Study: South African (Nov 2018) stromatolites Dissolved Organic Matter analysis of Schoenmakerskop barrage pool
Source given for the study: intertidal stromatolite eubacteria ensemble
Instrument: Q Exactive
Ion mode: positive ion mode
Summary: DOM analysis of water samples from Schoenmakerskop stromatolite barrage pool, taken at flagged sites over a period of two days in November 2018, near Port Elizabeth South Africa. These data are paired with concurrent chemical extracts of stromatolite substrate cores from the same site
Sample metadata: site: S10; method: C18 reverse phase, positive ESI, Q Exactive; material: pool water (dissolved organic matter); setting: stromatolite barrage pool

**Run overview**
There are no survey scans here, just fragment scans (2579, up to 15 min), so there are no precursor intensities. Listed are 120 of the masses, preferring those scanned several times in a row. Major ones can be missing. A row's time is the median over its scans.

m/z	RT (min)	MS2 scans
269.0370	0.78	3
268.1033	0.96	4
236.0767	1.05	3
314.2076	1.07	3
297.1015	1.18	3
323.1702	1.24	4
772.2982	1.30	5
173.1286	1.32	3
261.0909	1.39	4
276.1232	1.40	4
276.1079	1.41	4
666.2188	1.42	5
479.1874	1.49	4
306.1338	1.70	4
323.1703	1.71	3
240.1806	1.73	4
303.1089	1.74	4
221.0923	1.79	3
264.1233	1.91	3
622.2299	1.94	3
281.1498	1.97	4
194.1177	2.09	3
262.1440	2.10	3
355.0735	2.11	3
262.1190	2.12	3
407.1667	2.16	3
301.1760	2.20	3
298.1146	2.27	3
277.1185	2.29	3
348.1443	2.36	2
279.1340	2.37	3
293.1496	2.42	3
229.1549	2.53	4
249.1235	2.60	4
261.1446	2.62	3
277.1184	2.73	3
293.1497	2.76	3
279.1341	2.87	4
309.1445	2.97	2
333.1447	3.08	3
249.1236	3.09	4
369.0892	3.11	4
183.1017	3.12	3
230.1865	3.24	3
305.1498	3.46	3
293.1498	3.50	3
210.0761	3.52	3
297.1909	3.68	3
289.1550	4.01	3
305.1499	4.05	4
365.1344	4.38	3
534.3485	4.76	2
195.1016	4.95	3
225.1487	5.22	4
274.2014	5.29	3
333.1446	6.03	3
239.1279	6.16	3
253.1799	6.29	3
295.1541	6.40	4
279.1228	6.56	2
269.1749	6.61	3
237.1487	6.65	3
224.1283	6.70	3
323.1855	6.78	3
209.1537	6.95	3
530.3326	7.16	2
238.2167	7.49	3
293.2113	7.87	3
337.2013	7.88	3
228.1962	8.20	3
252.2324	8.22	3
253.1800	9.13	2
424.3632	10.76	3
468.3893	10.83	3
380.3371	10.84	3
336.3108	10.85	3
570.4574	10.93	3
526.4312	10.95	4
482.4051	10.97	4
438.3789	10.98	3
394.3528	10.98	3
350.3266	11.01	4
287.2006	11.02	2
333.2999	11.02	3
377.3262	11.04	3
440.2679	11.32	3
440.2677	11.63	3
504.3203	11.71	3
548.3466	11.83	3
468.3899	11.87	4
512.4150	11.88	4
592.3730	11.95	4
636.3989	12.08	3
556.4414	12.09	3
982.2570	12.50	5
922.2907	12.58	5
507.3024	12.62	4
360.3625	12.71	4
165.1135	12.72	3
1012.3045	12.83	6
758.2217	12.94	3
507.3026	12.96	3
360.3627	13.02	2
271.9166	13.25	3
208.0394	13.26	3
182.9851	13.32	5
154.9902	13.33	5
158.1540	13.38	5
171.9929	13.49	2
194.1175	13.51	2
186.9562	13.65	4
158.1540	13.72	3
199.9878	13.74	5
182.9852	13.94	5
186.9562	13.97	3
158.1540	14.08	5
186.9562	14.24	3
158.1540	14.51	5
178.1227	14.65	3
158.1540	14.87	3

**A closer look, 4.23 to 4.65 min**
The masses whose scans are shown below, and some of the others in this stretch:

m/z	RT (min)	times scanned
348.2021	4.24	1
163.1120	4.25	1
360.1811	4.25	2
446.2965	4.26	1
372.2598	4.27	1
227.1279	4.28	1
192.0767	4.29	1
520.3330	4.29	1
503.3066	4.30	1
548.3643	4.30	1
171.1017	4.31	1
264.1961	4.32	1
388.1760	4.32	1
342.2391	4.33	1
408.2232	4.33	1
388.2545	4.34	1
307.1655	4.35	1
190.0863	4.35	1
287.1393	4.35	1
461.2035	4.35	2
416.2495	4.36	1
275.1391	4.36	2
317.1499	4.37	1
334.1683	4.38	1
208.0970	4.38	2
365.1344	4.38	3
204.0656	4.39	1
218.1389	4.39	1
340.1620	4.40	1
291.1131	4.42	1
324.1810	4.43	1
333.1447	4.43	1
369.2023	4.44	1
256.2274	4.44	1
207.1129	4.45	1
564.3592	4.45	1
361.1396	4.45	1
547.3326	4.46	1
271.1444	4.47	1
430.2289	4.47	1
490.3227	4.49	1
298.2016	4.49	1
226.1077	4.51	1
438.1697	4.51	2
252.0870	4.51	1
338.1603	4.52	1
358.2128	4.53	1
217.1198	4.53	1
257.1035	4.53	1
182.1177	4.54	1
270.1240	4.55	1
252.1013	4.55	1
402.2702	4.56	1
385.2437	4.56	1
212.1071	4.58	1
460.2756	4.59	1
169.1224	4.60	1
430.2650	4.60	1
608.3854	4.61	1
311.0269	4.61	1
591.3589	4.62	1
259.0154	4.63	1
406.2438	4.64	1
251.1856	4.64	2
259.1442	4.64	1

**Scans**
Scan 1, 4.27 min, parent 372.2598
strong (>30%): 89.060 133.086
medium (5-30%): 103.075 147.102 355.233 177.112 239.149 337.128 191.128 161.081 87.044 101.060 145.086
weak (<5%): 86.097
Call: Likely formula C16H34O8 ([M+NH4]+, ion C16H38NO8+).
Peak formulas, by exact mass: 87.044: C4H7O2+; 89.060: C4H9O2+; 101.060: C5H9O2+; 103.075: C5H11O2+; 133.086: C6H13O3+; 145.086: C7H13O3+; 147.102: C7H15O3+; 161.081: C7H13O4+; 177.112: C8H17O4+; 191.128: C9H19O4+; 239.149: C10H23O6+; 355.233: C16H35O8+
Candidates for C16H34O8 [M+NH4]+, with the chance of each: COCCOCCOCCOCCOCCOCCOCCOC (8%); CC(O)COC(C)COCCOCCOCCOCCOCCO (in silico) (6%); OCCCOCCOCCOCCOCCOCCOCCCO (4%); none of these (82%)

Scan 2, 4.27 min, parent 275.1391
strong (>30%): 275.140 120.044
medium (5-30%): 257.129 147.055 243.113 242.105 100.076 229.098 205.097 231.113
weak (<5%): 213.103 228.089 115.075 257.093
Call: Composition C15H19N2O3+; not identified further.
Peak formulas, by exact mass: 100.076: C5H10NO+; 115.075: C6H11O2+; 120.044: C7H6NO+; 147.055: C8H7N2O+; 205.097: C11H13N2O2+; 213.103: C13H13N2O+; 228.089: C13H12N2O2+•; 231.113: C13H15N2O2+; 242.105: C14H14N2O2+•; 243.113: C14H15N2O2+; 257.129: C15H17N2O2+; 275.140: precursor

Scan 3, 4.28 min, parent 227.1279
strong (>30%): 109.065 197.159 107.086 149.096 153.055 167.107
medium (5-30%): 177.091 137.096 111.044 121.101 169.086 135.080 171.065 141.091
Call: Likely formula C12H18O4 ([M+H]+, ion C12H19O4+).
Peak formulas, by exact mass: 107.086: C8H11+; 109.065: C7H9O+; 111.044: C6H7O2+; 135.080: C9H11O+; 137.096: C9H13O+; 141.091: C8H13O2+; 149.096: C10H13O+; 153.055: C8H9O3+; 167.107: C10H15O2+; 169.086: C9H13O3+; 171.065: C8H11O4+; 177.091: C11H13O2+

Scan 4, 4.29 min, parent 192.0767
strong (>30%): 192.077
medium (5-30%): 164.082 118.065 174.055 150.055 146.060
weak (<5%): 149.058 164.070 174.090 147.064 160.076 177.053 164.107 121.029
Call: Likely formula C9H9N3O2 ([M+H]+, ion C9H10N3O2+).
Peak formulas, by exact mass: 118.065: C8H8N+; 121.029: C7H5O2+; 149.058: C7H7N3O+•; 150.055: C8H8NO2+; 164.082: C8H10N3O+; 177.053: C8H7N3O2+•; 192.077: precursor

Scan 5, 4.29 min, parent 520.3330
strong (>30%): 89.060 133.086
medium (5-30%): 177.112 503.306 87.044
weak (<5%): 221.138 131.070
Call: Neutral formula C22H46O12 ([M+NH4]+); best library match undecaethylene glycol, SMILES OCCOCCOCCOCCOCCOCCOCCOCCOCCOCCOCCO.
Peak formulas, by exact mass: 87.044: C4H7O2+; 89.060: C4H9O2+; 131.070: C6H11O3+; 133.086: C6H13O3+; 177.112: C8H17O4+; 221.138: C10H21O5+; 503.306: C22H47O12+

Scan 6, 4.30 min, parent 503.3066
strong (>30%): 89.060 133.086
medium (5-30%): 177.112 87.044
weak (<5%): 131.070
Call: Elutes with scan 5, and the two masses fit one molecule, C22H46O12, as [M+NH4]+ there and [M+H]+ here. Level 2: undecaethylene glycol | C22H46O12 | [M+H]+ | OCCOCCOCCOCCOCCOCCOCCOCCOCCOCCOCCO.
Peak formulas, by exact mass: 87.044: C4H7O2+; 89.060: C4H9O2+; 131.070: C6H11O3+; 133.086: C6H13O3+; 177.112: C8H17O4+

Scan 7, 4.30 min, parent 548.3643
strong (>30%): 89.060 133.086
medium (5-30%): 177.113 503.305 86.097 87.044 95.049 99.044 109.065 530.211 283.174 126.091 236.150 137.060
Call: Likely formula C24H50O12 ([M+NH4]+, ion C24H54NO12+). Likely class: Organooxygen compounds.
Peak formulas, by exact mass: 87.044: C4H7O2+; 89.060: C4H9O2+; 95.049: C6H7O+; 99.044: C5H7O2+; 109.065: C7H9O+; 133.086: C6H13O3+; 137.060: C8H9O2+; 177.113: C8H17O4+; 236.150: C10H22NO5+; 503.305: C22H47O12+
Candidates for C24H50O12 [M+NH4]+, with the chance of each: CCOCCOCCOCCOCCOCCOCCOCCOCCOCCOCCOCCO (in silico) (8%); OCCOCCOCCOCCOCCCCOCCOCCOCCOCCOCCOCCO (in silico) (3%); none of these (89%)

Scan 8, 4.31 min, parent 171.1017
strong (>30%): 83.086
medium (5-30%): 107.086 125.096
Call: Composition C9H15O3+; not identified further.
Peak formulas, by exact mass: 83.086: C6H11+; 107.086: C8H11+; 125.096: C8H13O+

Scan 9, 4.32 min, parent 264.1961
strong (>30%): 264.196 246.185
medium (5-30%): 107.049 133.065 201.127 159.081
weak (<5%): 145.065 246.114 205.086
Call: Tentative: Desvenlafaxine (C16H25NO2, [M+H]+), C1CCCCC1(O)C(CN(C)C)c1ccc(O)cc1, or a close isomer.
Peak formulas, by exact mass: 133.065: C9H9O+; 145.065: C10H9O+; 201.127: C14H17O+; 246.185: C16H24NO+; 264.196: precursor

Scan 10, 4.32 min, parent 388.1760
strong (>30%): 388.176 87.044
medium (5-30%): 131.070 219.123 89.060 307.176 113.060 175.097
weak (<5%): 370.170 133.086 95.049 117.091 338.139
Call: Composition C21H26NO6+; not identified further.
Peak formulas, by exact mass: 87.044: C4H7O2+; 113.060: C6H9O2+; 131.070: C6H11O3+; 175.097: C8H15O4+; 219.123: C10H19O5+; 388.176: precursor

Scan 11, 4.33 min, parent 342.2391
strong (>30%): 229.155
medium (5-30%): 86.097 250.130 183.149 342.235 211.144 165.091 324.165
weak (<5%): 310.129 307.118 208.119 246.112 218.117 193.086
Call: C17H31N3O4, [M+H]+: diprotin A or an isomer (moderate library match). CCC(C)C(N)C(=O)N1CCCC1C(=O)NC(C(=O)O)C(C)CC.
Peak formulas, by exact mass: 86.097: C5H12N+; 183.149: C10H19N2O+; 211.144: C11H19N2O2+; 229.155: C11H21N2O3+; 342.235: precursor

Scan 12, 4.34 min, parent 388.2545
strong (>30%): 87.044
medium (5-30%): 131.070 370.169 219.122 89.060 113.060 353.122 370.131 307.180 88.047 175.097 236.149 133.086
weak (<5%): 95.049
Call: Likely formula C16H34O9 ([M+NH4]+, ion C16H38NO9+). Likely class: Organooxygen compounds. This scan alone may not settle the call.
Peak formulas, by exact mass: 87.044: C4H7O2+; 89.060: C4H9O2+; 95.049: C6H7O+; 113.060: C6H9O2+; 131.070: C6H11O3+; 133.086: C6H13O3+; 175.097: C8H15O4+

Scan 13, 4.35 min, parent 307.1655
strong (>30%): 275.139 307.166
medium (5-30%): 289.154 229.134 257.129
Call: Likely formula C16H22N2O4 ([M+H]+, ion C16H23N2O4+).
Peak formulas, by exact mass: 229.134: C14H17N2O+; 257.129: C15H17N2O2+; 275.139: C15H19N2O3+; 289.154: C16H21N2O3+; 307.166: precursor

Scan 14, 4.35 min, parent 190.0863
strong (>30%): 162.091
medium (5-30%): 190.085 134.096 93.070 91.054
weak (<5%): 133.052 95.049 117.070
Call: Composition C11H12NO2+; not identified further.
Peak formulas, by exact mass: 91.054: C7H7+; 93.070: C7H9+; 134.096: C9H12N+; 162.091: C10H12NO+; 190.085: precursor

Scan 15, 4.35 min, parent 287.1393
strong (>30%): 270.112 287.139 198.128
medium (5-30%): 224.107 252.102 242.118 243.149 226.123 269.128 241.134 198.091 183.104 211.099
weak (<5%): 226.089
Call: Likely formula C16H18N2O3 ([M+H]+, ion C16H19N2O3+).
Peak formulas, by exact mass: 198.091: C13H12NO+; 198.128: C14H16N+; 224.107: C15H14NO+; 226.123: C15H16NO+; 241.134: C15H17N2O+; 242.118: C15H16NO2+; 243.149: C15H19N2O+; 252.102: C16H14NO2+; 269.128: C16H17N2O2+; 270.112: C16H16NO3+; 287.139: precursor

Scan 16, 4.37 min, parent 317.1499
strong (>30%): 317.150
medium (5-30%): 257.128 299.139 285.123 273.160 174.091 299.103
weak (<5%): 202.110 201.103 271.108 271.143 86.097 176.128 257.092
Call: Composition C17H21N2O4+; not identified further.
Peak formulas, by exact mass: 86.097: C5H12N+; 174.091: C11H12NO+; 201.103: C12H13N2O+; 202.110: C12H14N2O+•; 257.092: C14H13N2O3+; 257.128: C15H17N2O2+; 271.108: C15H15N2O3+; 271.143: C16H19N2O2+; 273.160: C16H21N2O2+; 285.123: C16H17N2O3+; 299.139: C17H19N2O3+; 317.150: precursor

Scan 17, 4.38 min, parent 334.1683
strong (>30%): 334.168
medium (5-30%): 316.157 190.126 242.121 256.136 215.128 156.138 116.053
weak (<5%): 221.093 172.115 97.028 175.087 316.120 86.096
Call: Tentative composition C15H28NO5S+. The call may need more than this one scan.
Peak formulas, by exact mass: 86.096: C5H12N+; 97.028: C5H5O2+; 116.053: C5H10NS+; 156.138: C9H18NO+; 172.115: C9H18NS+; 190.126: C9H20NOS+; 215.128: C11H19O4+; 242.121: C12H20NO2S+; 256.136: C13H22NO2S+; 316.157: C15H26NO4S+; 334.168: precursor
Candidates for C15H27NO5S [M+H]+, with the chance of each: CSCCC(NC(=O)CCCCCCCCC(=O)O)C(=O)O (in silico) (10%); none of these (90%)

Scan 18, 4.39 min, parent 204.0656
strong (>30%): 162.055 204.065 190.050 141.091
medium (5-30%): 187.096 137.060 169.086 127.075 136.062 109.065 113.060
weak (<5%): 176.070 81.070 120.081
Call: Tentative composition C11H10NO3+. The call may need more than this one scan.
Peak formulas, by exact mass: 137.060: C8H9O2+; 162.055: C9H8NO2+; 176.070: C10H10NO2+; 190.050: C10H8NO3+; 204.065: precursor
Candidates for C11H9NO3 [M+H]+, with the chance of each: methyl 4-oxo-1H-quinoline-2-carboxylate, COC(=O)c1cc(=O)c2ccccc2[nH]1 (18%); none of these (82%)

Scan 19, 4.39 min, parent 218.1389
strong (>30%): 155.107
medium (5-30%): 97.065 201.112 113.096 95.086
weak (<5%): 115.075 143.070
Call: Composition C10H20NO4+; not identified further.
Peak formulas, by exact mass: 95.086: C7H11+; 97.065: C6H9O+; 113.096: C7H13O+; 115.075: C6H11O2+; 143.070: C7H11O3+; 155.107: C9H15O2+; 201.112: C10H17O4+

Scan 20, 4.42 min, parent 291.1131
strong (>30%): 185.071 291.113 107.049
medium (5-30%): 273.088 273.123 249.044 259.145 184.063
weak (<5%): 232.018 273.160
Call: Formula candidates: C18H15N2O2+ 0.73. The first would be C18H14N2O2 as [M+H]+. Under C18H15N2O2+: assigned ions: 185.071 C11H9N2O+, 107.049 C7H7O+. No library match.

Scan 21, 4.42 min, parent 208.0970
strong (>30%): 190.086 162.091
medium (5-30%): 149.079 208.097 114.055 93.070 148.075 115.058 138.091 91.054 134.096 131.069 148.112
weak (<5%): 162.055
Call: Likely formula C11H13NO3 ([M+H]+, ion C11H14NO3+).
Peak formulas, by exact mass: 91.054: C7H7+; 93.070: C7H9+; 114.055: C5H8NO2+; 134.096: C9H12N+; 138.091: C8H12NO+; 148.075: C9H10NO+; 162.091: C10H12NO+; 190.086: C11H12NO2+; 208.097: precursor

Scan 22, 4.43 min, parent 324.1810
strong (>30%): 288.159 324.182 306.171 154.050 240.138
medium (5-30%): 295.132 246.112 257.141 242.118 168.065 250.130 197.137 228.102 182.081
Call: Likely formula C17H25NO5 ([M+H]+, ion C17H26NO5+).
Peak formulas, by exact mass: 154.050: C7H8NO3+; 168.065: C8H10NO3+; 182.081: C9H12NO3+; 228.102: C14H14NO2+; 240.138: C16H18NO+; 242.118: C15H16NO2+; 246.112: C14H16NO3+; 257.141: C16H19NO2+•; 288.159: C17H22NO3+; 306.171: C17H24NO4+; 324.182: precursor

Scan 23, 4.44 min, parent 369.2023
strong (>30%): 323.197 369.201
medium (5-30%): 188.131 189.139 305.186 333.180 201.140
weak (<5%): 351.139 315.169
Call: Likely formula C18H28N2O6 ([M+H]+, ion C18H29N2O6+).
Peak formulas, by exact mass: 188.131: C12H16N2+•; 189.139: C12H17N2+; 305.186: C17H25N2O3+; 323.197: C17H27N2O4+; 333.180: C18H25N2O4+; 369.201: precursor

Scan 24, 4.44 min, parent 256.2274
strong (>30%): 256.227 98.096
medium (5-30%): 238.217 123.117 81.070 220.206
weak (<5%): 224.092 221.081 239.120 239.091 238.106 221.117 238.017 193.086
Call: Likely formula C15H29NO2 ([M+H]+, ion C15H30NO2+).
Peak formulas, by exact mass: 81.070: C6H9+; 98.096: C6H12N+; 123.117: C9H15+; 220.206: C15H26N+; 238.217: C15H28NO+; 256.227: precursor

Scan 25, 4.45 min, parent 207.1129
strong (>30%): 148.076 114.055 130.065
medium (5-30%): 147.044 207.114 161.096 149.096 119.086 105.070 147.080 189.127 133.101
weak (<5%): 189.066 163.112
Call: [M+H]+ of C11H14N2O2; best candidate, uncertain: N-Acetylkynuramine, CC(=O)NCCC(=O)c1ccccc1N.
Peak formulas, by exact mass: 105.070: C8H9+; 114.055: C5H8NO2+; 119.086: C9H11+; 130.065: C9H8N+; 133.101: C10H13+; 147.044: C9H7O2+; 147.080: C10H11O+; 148.076: C9H10NO+; 149.096: C10H13O+; 207.114: precursor
Candidates for C11H14N2O2 [M+H]+, with the chance of each: N-Acetylkynuramine, CC(=O)NCCC(=O)c1ccccc1N (62%); none of these (38%)

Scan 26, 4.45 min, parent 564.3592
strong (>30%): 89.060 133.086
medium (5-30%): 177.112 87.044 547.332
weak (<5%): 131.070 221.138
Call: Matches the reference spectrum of dodecaethylene glycol. Formula C24H50O13, ion [M+NH4]+, structure OCCOCCOCCOCCOCCOCCOCCOCCOCCOCCOCCOCCO.
Peak formulas, by exact mass: 87.044: C4H7O2+; 89.060: C4H9O2+; 131.070: C6H11O3+; 133.086: C6H13O3+; 177.112: C8H17O4+; 221.138: C10H21O5+; 547.332: C24H51O13+

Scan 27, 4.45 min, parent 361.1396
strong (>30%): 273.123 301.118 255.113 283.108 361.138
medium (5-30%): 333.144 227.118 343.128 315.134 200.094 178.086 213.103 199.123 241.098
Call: Likely formula C18H20N2O6 ([M+H]+, ion C18H21N2O6+).
Peak formulas, by exact mass: 178.086: C10H12NO2+; 199.123: C13H15N2+; 213.103: C13H13N2O+; 227.118: C14H15N2O+; 241.098: C14H13N2O2+; 255.113: C15H15N2O2+; 273.123: C15H17N2O3+; 283.108: C16H15N2O3+; 301.118: C16H17N2O4+; 315.134: C17H19N2O4+; 333.144: C17H21N2O5+; 343.128: C18H19N2O5+; 361.138: precursor
Candidates for C18H20N2O6 [M+H]+, with the chance of each: CC1=C(CCC(=O)O)C(=Cc2[nH]c(C=O)c(C)c2CCC(=O)O)NC1=O (in silico) (9%); Cc1c(-c2[nH]c(C=O)c(CCC(=O)O)c2C)[nH]c(C=O)c1CCC(=O)O (in silico) (3%); Cc1c(C=O)[nH]c(-c2[nH]c(C=O)c(C)c2CCC(=O)O)c1CCC(=O)O (in silico) (3%); none of these (85%)

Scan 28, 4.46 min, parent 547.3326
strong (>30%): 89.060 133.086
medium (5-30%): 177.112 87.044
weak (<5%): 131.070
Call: Comes out with scan 26, and together they fit one molecule, C24H50O13, as [M+NH4]+ there and [M+H]+ here. Likely dodecaethylene glycol, OCCOCCOCCOCCOCCOCCOCCOCCOCCOCCOCCOCCO (C24H50O13, [M+H]+).
Peak formulas, by exact mass: 87.044: C4H7O2+; 89.060: C4H9O2+; 133.086: C6H13O3+; 177.112: C8H17O4+
Candidates for C24H50O13 [M+H]+, with the chance of each: dodecaethylene glycol, OCCOCCOCCOCCOCCOCCOCCOCCOCCOCCOCCOCCO (84%); none of these (16%)

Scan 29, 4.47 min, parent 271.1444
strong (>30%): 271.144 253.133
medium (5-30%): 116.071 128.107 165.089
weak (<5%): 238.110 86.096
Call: Composition C16H19N2O2+; not identified further.
Peak formulas, by exact mass: 86.096: C5H12N+; 116.071: C5H10NO2+; 128.107: C7H14NO+; 253.133: C16H17N2O+; 271.144: precursor

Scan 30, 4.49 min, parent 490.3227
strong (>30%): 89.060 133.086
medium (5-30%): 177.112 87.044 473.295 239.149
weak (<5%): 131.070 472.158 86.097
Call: Tentative composition C21H48NO11+. The call may need more than this one scan.
Peak formulas, by exact mass: 87.044: C4H7O2+; 89.060: C4H9O2+; 131.070: C6H11O3+; 133.086: C6H13O3+; 177.112: C8H17O4+; 239.149: C10H23O6+; 473.295: C21H45O11+
Candidates for C21H44O11 [M+NH4]+, with the chance of each: COCCOCCOCCOCCOCCOCCOCCOCCOCCOCCO (28%); none of these (72%)

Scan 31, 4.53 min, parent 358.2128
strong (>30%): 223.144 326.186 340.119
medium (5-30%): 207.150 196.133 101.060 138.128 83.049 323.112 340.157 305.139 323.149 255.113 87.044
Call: Losses from the precursor: CH4O to 326.186. Fragments with one fitting formula: 138.128 C9H16N+, 101.060 C5H9O2+, 87.044 C4H7O2+, 83.049 C5H7O+. No confident formula. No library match.

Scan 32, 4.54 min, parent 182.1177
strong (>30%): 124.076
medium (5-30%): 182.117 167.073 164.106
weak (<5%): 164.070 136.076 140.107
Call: Likely formula C10H15NO2 ([M+H]+, ion C10H16NO2+).
Peak formulas, by exact mass: 124.076: C7H10NO+; 164.106: C10H14NO+; 182.117: precursor

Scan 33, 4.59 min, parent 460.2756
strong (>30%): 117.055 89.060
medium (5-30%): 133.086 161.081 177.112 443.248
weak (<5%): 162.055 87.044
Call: Likely COC(=O)COCCOCCOCCOCCOCCOCCOCCOCCO (C19H38O11, [M+NH4]+).
Peak formulas, by exact mass: 89.060: C4H9O2+; 117.055: C5H9O3+; 133.086: C6H13O3+; 161.081: C7H13O4+; 162.055: C9H8NO2+; 177.112: C8H17O4+; 443.248: C19H39O11+
Candidates for C19H38O11 [M+NH4]+, with the chance of each: COC(=O)COCCOCCOCCOCCOCCOCCOCCOCCO (74%); O=C(O)CCOCCOCCOCCOCCOCCOCCOCCOCCO (5%); none of these (21%)

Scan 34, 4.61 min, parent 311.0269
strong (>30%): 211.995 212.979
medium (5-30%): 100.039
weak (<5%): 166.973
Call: Formula candidates: C11H11N4O3S2+ 0.85. The first would be C11H10N4O3S2 as [M+H]+. Under C11H11N4O3S2+: assigned ions: 212.979 C7H5N2O2S2+, 211.995 C7H6N3OS2+, 100.039 C4H6NO2+. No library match.

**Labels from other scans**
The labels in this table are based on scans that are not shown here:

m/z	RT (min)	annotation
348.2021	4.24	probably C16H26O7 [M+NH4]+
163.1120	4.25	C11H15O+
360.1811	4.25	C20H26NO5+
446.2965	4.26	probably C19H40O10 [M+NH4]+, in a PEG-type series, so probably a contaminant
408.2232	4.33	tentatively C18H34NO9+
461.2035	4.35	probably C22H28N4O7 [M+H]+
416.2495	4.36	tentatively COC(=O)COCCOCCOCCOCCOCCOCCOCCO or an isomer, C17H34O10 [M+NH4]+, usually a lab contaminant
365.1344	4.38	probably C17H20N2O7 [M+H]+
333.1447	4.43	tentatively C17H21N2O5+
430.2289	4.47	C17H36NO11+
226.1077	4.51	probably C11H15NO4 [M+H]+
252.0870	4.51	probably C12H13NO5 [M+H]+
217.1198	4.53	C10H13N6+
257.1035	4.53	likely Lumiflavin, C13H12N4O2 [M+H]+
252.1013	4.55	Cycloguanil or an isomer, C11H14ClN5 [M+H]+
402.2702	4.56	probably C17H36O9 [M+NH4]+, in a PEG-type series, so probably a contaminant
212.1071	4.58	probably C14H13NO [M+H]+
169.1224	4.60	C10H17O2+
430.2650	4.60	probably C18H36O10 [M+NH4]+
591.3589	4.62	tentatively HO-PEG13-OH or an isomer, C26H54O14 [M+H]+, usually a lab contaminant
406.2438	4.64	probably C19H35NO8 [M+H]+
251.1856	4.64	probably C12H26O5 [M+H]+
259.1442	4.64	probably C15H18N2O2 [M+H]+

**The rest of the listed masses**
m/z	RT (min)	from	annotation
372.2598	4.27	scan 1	probably C16H34O8 [M+NH4]+
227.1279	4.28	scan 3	probably C12H18O4 [M+H]+
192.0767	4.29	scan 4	probably C9H9N3O2 [M+H]+
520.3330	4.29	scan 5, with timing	probably [M+NH4]+ of the molecule that gives 503.3066 (putatively undecaethylene glycol), usually a lab contaminant
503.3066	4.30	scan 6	putatively undecaethylene glycol, C22H46O12 [M+H]+, usually a lab contaminant
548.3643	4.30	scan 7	probably C24H50O12 [M+NH4]+, in a PEG-type series, so probably a contaminant
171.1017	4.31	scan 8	C9H15O3+
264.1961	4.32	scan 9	tentatively Desvenlafaxine or an isomer, C16H25NO2 [M+H]+
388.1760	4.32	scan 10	C21H26NO6+
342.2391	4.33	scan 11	tentatively diprotin A or an isomer, C17H31N3O4 [M+H]+
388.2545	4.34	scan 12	probably C16H34O9 [M+NH4]+, in a PEG-type series, so probably a contaminant
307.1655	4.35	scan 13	probably C16H22N2O4 [M+H]+
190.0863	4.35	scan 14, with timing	probably [M+H-H2O]+ of the molecule that gives 208.0970 (C11H13NO3)
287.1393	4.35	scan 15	probably C16H18N2O3 [M+H]+
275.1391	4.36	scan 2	C15H19N2O3+
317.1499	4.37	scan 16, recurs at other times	C17H21N2O4+ (perhaps background, or a peak's tail)
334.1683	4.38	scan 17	tentatively C15H28NO5S+
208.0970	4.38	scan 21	probably C11H13NO3 [M+H]+
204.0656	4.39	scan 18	tentatively C11H10NO3+
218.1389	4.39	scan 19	C10H20NO4+
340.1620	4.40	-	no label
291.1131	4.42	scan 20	no label
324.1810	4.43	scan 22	probably C17H25NO5 [M+H]+
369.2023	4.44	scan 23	probably C18H28N2O6 [M+H]+
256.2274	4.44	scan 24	probably C15H29NO2 [M+H]+
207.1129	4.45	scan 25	tentatively N-Acetylkynuramine, C11H14N2O2 [M+H]+
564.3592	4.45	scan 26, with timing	probably [M+NH4]+ of the molecule that gives 547.3326 (likely dodecaethylene glycol), usually a lab contaminant
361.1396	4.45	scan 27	probably C18H20N2O6 [M+H]+
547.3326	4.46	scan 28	likely dodecaethylene glycol, C24H50O13 [M+H]+, usually a lab contaminant
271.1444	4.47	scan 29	C16H19N2O2+
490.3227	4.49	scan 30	tentatively C21H48NO11+, in a PEG-type series, so probably a contaminant
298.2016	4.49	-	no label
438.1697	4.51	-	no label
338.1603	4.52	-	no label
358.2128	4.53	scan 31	no label
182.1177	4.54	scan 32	probably C10H15NO2 [M+H]+
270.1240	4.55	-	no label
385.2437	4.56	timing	probably [M+H]+ of the molecule that gives 402.2702 (C17H36O9), in a PEG-type series, so probably a contaminant
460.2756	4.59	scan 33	likely COC(=O)COCCOCCOCCOCCOCCOCCOCCOCCO, C19H38O11 [M+NH4]+, usually a lab contaminant
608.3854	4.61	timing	probably [M+NH4]+ of the molecule that gives 591.3589 (tentatively HO-PEG13-OH or an isomer), usually a lab contaminant
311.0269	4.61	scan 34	no label
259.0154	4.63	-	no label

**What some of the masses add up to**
- At 4.30 min, 2 masses probably come from one molecule, putatively undecaethylene glycol (C22H46O12), usually a lab contaminant: 503.3066 [M+H]+ and 520.3330 [M+NH4]+.
- At 4.38 min, 2 masses probably come from one molecule, C11H13NO3: 208.0970 [M+H]+ and 190.0863 [M+H-H2O]+.
- At 4.46 min, 2 masses probably come from one molecule, likely dodecaethylene glycol (C24H50O13), usually a lab contaminant: 547.3326 [M+H]+ and 564.3592 [M+NH4]+.
- At 4.56 min, 2 masses probably come from one molecule, C17H36O9, in a PEG-type series, so probably a contaminant: 402.2702 [M+NH4]+ and 385.2437 [M+H]+.
- At 4.62 min, 2 masses probably come from one molecule, tentatively HO-PEG13-OH or an isomer (C26H54O14), usually a lab contaminant: 591.3589 [M+H]+ and 608.3854 [M+NH4]+.